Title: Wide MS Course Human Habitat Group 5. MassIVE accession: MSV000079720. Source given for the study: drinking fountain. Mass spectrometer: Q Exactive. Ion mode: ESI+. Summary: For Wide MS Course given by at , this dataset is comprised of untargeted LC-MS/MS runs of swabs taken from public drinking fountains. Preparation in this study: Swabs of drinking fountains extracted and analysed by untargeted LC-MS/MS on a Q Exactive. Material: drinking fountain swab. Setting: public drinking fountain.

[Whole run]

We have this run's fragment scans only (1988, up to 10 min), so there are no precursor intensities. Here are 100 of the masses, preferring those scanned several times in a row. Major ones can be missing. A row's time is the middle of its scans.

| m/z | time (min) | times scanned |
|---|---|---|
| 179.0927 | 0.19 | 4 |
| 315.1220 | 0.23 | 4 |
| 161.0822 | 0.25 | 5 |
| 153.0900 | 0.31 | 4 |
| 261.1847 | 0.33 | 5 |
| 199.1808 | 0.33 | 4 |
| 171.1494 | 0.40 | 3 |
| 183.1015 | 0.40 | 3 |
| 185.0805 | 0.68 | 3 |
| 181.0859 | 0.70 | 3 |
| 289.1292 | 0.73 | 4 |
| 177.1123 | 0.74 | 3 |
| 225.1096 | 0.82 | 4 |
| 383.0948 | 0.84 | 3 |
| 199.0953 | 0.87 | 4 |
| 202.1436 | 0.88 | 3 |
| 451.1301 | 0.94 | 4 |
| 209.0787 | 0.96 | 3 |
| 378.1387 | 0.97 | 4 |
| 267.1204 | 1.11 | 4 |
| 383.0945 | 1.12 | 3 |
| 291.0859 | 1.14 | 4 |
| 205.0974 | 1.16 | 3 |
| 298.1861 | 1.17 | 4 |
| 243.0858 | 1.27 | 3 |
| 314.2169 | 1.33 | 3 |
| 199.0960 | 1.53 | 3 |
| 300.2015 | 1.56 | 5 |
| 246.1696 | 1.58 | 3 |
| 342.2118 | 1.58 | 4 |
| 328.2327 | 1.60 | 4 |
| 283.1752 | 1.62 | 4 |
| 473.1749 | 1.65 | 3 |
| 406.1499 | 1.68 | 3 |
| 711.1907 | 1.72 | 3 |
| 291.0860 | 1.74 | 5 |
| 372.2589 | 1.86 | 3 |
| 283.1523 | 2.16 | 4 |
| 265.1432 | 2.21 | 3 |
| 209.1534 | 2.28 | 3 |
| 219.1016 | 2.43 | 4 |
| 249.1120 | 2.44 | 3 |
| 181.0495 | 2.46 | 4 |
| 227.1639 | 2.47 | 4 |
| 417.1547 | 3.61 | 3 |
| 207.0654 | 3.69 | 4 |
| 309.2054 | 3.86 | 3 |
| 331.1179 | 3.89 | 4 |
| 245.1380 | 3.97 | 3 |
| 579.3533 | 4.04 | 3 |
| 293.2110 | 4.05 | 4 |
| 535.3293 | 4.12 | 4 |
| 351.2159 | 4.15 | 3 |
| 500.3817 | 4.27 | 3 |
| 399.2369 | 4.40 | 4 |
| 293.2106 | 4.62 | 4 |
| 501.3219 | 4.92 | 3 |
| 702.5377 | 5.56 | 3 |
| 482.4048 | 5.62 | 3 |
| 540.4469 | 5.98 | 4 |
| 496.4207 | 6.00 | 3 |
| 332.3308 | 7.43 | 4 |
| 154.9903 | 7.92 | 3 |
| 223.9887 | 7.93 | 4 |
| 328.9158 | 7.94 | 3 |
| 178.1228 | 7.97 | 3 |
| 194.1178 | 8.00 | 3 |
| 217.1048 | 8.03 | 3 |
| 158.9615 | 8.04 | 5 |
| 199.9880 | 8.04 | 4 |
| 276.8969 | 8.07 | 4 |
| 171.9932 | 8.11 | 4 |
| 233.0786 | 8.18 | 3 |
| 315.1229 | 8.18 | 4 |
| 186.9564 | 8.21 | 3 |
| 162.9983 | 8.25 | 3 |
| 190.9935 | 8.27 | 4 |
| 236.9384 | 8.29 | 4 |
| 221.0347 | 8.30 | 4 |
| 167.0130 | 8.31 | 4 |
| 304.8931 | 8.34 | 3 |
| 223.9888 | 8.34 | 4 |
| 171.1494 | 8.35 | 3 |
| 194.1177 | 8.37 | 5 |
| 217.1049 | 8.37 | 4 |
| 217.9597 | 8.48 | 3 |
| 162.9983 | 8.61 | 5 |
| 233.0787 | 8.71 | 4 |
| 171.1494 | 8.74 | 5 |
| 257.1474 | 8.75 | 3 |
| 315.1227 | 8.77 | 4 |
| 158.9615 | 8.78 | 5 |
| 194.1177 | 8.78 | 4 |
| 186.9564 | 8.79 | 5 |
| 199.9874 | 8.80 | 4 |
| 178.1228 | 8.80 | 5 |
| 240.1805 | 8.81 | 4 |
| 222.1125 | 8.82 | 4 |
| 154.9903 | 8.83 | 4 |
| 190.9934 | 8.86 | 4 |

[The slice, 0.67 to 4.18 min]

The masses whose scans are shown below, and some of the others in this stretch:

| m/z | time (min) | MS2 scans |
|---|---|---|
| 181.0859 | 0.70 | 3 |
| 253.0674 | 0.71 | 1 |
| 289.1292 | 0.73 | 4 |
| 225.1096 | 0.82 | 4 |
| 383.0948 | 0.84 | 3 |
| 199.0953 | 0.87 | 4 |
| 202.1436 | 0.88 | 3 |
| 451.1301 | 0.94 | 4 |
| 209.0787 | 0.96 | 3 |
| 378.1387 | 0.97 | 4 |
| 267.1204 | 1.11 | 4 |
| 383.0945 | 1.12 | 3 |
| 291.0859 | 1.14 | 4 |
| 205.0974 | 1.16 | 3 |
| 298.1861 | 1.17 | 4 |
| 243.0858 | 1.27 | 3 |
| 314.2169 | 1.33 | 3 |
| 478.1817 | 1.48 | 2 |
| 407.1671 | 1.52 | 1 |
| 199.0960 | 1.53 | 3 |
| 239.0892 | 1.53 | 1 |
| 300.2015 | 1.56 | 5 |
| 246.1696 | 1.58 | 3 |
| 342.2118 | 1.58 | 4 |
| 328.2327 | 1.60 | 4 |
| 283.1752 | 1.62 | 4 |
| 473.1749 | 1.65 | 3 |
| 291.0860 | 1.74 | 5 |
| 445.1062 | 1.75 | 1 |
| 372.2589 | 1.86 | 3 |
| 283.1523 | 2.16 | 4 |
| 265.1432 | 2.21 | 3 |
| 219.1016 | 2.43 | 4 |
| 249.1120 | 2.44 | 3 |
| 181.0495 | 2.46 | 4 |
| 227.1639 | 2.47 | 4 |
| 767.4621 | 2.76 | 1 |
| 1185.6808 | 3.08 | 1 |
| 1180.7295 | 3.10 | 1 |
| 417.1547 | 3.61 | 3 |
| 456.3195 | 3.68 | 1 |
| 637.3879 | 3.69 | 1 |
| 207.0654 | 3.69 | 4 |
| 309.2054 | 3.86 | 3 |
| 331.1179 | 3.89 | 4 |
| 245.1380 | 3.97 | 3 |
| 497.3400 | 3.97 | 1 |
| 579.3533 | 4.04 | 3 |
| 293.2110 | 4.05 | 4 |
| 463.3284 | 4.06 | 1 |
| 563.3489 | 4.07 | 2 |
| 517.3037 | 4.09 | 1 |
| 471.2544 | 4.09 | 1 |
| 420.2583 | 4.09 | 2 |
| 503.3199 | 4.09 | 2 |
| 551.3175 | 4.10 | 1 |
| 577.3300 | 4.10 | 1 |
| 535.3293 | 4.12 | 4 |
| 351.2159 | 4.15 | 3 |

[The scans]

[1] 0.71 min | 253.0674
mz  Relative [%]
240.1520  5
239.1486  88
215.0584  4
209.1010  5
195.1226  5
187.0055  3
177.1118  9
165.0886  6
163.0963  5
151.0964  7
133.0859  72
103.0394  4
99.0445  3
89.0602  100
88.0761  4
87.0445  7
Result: Fragments with one fitting formula: 89.0602 C4H9O2+, 87.0445 C4H7O2+. No confident formula. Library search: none.

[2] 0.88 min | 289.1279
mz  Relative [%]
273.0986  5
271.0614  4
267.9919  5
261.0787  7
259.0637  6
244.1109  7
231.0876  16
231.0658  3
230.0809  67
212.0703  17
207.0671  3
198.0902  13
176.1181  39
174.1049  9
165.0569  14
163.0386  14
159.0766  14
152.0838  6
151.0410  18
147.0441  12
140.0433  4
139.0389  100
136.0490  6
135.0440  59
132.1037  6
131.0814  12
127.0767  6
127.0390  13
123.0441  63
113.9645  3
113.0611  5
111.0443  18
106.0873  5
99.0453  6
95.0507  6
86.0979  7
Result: Fragments with one fitting formula: 159.0766 C6H11N2O3+, 131.0814 C5H11N2O2+, 127.0390 C6H7O3+, 123.0441 C7H7O2+, 111.0443 C6H7O2+. No confident formula. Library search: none.

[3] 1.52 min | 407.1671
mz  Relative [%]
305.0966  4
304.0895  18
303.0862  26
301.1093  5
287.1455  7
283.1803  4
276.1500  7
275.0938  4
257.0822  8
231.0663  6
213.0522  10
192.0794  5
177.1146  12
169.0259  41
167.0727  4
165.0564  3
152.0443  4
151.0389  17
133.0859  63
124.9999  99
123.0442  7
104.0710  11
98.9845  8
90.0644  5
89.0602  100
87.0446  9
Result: Fragments with one fitting formula: 123.0442 C7H7O2+, 104.0710 C4H10NO2+, 89.0602 C4H9O2+, 87.0446 C4H7O2+. No confident formula. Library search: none.

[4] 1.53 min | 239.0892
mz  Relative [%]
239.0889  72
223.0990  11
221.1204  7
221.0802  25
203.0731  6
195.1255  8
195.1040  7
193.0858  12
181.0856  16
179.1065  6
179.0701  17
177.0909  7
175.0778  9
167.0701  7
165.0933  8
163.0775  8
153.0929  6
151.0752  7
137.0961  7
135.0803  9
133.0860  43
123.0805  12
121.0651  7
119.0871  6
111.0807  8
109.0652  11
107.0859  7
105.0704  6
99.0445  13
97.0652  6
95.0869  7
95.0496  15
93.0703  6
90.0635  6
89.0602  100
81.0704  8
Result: Peaks explained: 181.0856 C10H13O3+, 179.0701 C10H11O3+, 89.0602 C4H9O2+. Ion C10H16NaO5+, likely [M+Na]+ of C10H16O5; structure open. (p = 0.88)

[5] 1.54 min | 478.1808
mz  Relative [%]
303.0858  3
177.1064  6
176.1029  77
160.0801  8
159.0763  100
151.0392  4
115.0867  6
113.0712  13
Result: Fragments with one fitting formula: 159.0763 C6H11N2O3+, 115.0867 C5H11N2O+, 113.0712 C5H9N2O+. No confident formula. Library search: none.

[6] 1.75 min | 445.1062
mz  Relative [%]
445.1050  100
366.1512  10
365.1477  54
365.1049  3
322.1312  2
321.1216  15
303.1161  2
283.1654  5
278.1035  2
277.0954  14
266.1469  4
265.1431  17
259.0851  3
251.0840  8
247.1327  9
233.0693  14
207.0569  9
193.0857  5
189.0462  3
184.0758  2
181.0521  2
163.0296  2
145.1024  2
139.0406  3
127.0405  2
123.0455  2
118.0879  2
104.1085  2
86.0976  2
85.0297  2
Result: Ranked ion formulas (unconfirmed): C21H21N2O7S+, score 0.27. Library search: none.

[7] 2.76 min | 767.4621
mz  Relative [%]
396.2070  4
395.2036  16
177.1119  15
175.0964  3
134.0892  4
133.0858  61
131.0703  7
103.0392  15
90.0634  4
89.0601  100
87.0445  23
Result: Fragment formulas: 103.0392 C4H7O3+, 89.0601 C4H9O2+, 87.0445 C4H7O2+. Likely HO-PEG17-OH, OCCOCCOCCOCCOCCOCCOCCOCCOCCOCCOCCOCCOCCOCCOCCOCCOCCO (C34H70O18, [M+H]+). (p = 0.79). Class: Organooxygen compounds.
Chance of each structure for C34H70O18 [M+H]+: 0.79 HO-PEG17-OH, OCCOCCOCCOCCOCCOCCOCCOCCOCCOCCOCCOCCOCCOCCOCCOCCOCCO; 0.21 none of these

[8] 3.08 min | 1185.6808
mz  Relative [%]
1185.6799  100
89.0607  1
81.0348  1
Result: Best ion formula, uncertain: C52H106NaO27+. This ion alone may not settle the call.

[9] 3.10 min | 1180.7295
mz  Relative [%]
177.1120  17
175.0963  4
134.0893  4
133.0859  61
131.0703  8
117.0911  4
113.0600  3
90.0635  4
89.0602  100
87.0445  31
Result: Tentatively OCCOCCOCCOCCOCCOCCOCCOCCOCCOCCOCCOCCOCCOCCOCCOCCOCCOCCOCCOCCOCCOCCOCCOCCOCCOCCO (C52H106O27, [M+NH4]+). (p = 0.56).
Chance of each structure for C52H106O27 [M+NH4]+: 0.56 OCCOCCOCCOCCOCCOCCOCCOCCOCCOCCOCCOCCOCCOCCOCCOCCOCCOCCOCCOCCOCCOCCOCCOCCOCCOCCO; 0.44 none of these

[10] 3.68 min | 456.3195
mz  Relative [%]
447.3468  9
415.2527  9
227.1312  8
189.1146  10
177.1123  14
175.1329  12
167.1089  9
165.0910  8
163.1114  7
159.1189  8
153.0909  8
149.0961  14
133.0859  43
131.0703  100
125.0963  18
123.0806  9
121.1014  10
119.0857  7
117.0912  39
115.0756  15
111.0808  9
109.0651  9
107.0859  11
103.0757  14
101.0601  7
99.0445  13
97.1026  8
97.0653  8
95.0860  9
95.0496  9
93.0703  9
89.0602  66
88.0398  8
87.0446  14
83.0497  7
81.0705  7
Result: Fragments with one fitting formula: 131.0703 C6H11O3+, 125.0963 C8H13O+, 117.0912 C6H13O2+, 115.0756 C6H11O2+, 89.0602 C4H9O2+. No confident formula. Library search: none.

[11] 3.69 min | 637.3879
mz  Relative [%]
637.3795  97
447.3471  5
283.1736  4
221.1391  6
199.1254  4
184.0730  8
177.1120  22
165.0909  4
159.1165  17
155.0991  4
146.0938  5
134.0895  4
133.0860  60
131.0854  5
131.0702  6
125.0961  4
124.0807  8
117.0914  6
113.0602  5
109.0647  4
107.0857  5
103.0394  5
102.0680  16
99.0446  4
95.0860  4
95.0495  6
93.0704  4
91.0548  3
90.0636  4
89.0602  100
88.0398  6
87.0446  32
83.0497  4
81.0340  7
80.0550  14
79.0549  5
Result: Fragments with one fitting formula: 159.1165 C12H15+, 117.0914 C6H13O2+, 89.0602 C4H9O2+, 87.0446 C4H7O2+, 81.0340 C5H5O+. No confident formula. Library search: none.

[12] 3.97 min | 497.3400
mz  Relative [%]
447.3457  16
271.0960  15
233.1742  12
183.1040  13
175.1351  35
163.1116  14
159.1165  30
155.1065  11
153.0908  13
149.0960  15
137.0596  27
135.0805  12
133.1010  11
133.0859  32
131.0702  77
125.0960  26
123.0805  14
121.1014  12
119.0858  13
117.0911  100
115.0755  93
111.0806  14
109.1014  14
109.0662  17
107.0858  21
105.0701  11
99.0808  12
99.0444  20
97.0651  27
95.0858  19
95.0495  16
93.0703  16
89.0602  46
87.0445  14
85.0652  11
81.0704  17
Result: Fragments with one fitting formula: 159.1165 C12H15+, 117.0911 C6H13O2+, 115.0755 C6H11O2+, 97.0651 C6H9O+, 89.0602 C4H9O2+. No confident formula. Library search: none.

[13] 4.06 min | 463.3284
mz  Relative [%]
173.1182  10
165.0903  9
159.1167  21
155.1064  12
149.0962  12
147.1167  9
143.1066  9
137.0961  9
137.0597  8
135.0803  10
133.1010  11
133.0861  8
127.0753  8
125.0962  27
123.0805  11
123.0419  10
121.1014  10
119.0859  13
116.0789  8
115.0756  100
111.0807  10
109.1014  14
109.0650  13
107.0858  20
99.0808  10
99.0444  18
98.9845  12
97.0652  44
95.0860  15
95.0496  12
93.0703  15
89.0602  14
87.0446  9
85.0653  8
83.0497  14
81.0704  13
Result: Fragments with one fitting formula: 159.1167 C12H15+, 125.0962 C8H13O+, 115.0756 C6H11O2+, 107.0858 C8H11+, 97.0652 C6H9O+. Ranked ion formulas (unconfirmed): C25H43N4O4+, score 0.16; C24H47O8+, score 0.11. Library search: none.

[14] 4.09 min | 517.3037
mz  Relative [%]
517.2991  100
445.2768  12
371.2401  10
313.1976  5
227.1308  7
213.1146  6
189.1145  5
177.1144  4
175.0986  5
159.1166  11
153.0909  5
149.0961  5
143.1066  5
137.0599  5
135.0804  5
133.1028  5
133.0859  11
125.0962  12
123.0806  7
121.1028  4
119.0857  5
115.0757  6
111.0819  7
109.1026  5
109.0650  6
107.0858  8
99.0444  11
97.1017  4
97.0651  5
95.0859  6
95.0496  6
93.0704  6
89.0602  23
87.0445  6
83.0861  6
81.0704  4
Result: Fragments with one fitting formula: 159.1166 C12H15+, 125.0962 C8H13O+, 107.0858 C8H11+, 99.0444 C5H7O2+, 89.0602 C4H9O2+. No confident formula. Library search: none.

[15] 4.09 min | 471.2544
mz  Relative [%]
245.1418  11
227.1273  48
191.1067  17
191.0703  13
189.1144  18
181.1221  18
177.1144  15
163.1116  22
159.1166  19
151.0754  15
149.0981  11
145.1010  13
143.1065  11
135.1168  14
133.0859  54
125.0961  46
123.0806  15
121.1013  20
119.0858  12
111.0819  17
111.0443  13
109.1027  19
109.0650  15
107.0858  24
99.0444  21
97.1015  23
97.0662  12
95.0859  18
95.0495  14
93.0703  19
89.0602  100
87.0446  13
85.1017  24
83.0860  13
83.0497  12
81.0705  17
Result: Fragments with one fitting formula: 125.0961 C8H13O+, 107.0858 C8H11+, 97.1015 C7H13+, 89.0602 C4H9O2+, 85.1017 C6H13+. Ranked ion formulas (unconfirmed): C19H39N2O11+, score 0.26. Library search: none.

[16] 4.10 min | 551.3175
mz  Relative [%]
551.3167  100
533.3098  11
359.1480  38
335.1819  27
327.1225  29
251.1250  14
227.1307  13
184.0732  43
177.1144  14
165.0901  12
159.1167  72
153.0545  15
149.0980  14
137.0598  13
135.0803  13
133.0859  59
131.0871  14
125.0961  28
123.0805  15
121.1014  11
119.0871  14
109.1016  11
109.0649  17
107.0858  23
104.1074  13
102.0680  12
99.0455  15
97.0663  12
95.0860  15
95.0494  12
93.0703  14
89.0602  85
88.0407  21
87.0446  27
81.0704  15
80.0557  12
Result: Fragments with one fitting formula: 159.1167 C12H15+, 125.0961 C8H13O+, 107.0858 C8H11+, 89.0602 C4H9O2+, 87.0446 C4H7O2+. No confident formula. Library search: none.

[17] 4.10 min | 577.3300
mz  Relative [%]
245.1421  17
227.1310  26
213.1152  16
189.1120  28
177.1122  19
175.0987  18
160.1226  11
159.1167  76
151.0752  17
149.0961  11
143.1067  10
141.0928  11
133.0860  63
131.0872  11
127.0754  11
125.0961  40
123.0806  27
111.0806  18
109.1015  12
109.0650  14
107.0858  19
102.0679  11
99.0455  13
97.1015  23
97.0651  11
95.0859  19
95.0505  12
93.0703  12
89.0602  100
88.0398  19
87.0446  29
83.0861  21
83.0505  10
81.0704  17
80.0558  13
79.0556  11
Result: Fragments with one fitting formula: 159.1167 C12H15+, 125.0961 C8H13O+, 123.0806 C8H11O+, 89.0602 C4H9O2+, 87.0446 C4H7O2+. No confident formula. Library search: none.

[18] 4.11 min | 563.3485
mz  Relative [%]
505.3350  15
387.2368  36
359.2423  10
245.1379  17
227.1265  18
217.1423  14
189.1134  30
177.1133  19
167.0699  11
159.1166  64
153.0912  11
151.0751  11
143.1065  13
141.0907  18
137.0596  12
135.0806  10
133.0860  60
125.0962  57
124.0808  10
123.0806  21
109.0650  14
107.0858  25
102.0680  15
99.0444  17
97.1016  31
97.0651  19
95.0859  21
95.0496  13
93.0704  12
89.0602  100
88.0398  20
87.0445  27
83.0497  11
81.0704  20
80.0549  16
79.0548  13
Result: Fragments with one fitting formula: 159.1166 C12H15+, 125.0962 C8H13O+, 97.1016 C7H13+, 89.0602 C4H9O2+, 87.0445 C4H7O2+. No confident formula. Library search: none.

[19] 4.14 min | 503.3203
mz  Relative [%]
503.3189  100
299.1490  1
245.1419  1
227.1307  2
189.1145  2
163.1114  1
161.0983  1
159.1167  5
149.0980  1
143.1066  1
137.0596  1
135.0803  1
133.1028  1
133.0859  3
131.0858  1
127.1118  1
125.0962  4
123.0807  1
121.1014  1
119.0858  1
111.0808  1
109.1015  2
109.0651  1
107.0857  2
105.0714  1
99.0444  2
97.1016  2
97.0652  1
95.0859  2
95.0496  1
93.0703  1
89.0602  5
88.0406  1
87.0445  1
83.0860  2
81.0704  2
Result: Fragments with one fitting formula: 159.1167 C12H15+, 125.0962 C8H13O+, 107.0857 C8H11+, 97.1016 C7H13+, 89.0602 C4H9O2+. No confident formula. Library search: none.

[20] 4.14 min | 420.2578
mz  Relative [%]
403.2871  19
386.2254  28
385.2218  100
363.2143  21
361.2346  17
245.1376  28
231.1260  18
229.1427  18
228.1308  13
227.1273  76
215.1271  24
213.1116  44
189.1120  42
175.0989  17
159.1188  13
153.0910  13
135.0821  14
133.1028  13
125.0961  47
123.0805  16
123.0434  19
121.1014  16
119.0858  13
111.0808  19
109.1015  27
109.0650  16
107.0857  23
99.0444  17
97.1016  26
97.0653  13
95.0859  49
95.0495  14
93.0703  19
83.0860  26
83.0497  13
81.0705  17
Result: Losses from the precursor: H2O + NH3 to 385.2218. Assigned product ions: 385.2218 C20H33O7+, 227.1273 C12H19O4+, 213.1116 C11H17O4+, 189.1120 C9H17O4+, 125.0961 C8H13O+, 95.0859 C7H11+. Best ion formula, uncertain: C20H38NO8+.

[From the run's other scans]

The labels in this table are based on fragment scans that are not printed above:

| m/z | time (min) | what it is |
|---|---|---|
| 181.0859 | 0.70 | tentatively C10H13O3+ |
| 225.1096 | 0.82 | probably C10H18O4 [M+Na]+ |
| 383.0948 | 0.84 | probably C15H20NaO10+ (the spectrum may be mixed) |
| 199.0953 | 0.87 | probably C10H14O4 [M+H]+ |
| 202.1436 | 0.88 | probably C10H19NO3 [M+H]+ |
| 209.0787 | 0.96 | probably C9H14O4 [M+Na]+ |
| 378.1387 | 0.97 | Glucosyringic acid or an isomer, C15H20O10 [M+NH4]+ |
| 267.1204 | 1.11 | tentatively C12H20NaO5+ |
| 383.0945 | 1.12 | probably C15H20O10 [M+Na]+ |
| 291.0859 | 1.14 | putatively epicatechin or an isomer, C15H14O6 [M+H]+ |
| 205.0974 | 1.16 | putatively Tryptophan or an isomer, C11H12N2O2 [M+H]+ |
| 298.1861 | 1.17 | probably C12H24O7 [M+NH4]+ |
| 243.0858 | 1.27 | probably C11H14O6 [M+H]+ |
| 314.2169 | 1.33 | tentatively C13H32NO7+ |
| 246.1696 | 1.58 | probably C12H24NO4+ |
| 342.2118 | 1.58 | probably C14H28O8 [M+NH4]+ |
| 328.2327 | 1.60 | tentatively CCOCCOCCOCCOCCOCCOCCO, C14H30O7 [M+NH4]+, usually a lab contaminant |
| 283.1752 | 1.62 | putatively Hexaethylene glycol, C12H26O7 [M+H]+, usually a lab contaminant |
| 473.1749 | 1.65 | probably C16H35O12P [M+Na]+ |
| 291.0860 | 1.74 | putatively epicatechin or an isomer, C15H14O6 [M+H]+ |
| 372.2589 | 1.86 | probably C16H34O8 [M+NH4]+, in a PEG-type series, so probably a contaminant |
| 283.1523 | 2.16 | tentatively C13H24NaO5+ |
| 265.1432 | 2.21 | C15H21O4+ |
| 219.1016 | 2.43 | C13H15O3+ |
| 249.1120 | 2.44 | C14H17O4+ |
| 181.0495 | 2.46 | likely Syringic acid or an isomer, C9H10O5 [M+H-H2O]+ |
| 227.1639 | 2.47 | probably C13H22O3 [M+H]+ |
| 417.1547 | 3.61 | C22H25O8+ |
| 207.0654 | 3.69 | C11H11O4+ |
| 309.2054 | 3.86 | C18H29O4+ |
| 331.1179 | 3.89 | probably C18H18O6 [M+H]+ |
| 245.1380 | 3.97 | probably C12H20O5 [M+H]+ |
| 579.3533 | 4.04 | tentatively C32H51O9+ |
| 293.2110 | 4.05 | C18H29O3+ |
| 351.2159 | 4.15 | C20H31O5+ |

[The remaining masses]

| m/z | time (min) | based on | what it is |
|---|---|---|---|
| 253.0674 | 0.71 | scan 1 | not assigned |
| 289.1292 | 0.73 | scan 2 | not assigned |
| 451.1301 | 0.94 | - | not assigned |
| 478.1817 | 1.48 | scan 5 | not assigned |
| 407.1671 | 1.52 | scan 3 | not assigned |
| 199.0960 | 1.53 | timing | probably [M+H-H2O]+ of the molecule that gives 239.0892 (C10H16O5) |
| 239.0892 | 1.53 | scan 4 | probably C10H16O5 [M+Na]+ |
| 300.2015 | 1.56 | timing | probably [M+NH4]+ of the molecule that gives 283.1752 (putatively Hexaethylene glycol), usually a lab contaminant |
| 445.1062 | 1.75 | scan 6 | not assigned |
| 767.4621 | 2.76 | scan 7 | likely HO-PEG17-OH, C34H70O18 [M+H]+, usually a lab contaminant |
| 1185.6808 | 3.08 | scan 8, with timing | probably [M+Na]+ of the molecule that gives 1180.7295 (C52H106O27), usually a lab contaminant |
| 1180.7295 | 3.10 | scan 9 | tentatively OCCOCCOCCOCCOCCOCCOCCOCCOCCOCCOCCOCCOCCOCCOCCOCCOCCOCCOCCOCCOCCOCCOCCOCCOCCOCCO, C52H106O27 [M+NH4]+, usually a lab contaminant |
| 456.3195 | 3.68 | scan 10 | not assigned |
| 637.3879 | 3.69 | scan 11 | not assigned |
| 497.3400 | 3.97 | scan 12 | not assigned |
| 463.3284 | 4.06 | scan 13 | not assigned |
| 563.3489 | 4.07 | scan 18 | not assigned |
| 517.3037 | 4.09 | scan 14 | not assigned |
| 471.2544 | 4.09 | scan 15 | not assigned |
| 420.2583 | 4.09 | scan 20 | tentatively C20H38NO8+ |
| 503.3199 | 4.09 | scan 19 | not assigned |
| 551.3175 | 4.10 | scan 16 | not assigned |
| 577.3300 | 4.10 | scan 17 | not assigned |
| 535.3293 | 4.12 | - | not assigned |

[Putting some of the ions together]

- At 1.53 min, 2 masses probably come from one molecule, C10H16O5: 239.0892 [M+Na]+ and 199.0960 [M+H-H2O]+.
- At 1.62 min, 2 masses probably come from one molecule, putatively Hexaethylene glycol (C12H26O7), usually a lab contaminant: 283.1752 [M+H]+ and 300.2015 [M+NH4]+.
- At 3.10 min, 2 masses probably come from one molecule, tentatively OCCOCCOCCOCCOCCOCCOCCOCCOCCOCCOCCOCCOCCOCCOCCOCCOCCOCCOCCOCCOCCOCCOCCOCCOCCOCCO (C52H106O27), usually a lab contaminant: 1180.7295 [M+NH4]+ and 1185.6808 [M+Na]+.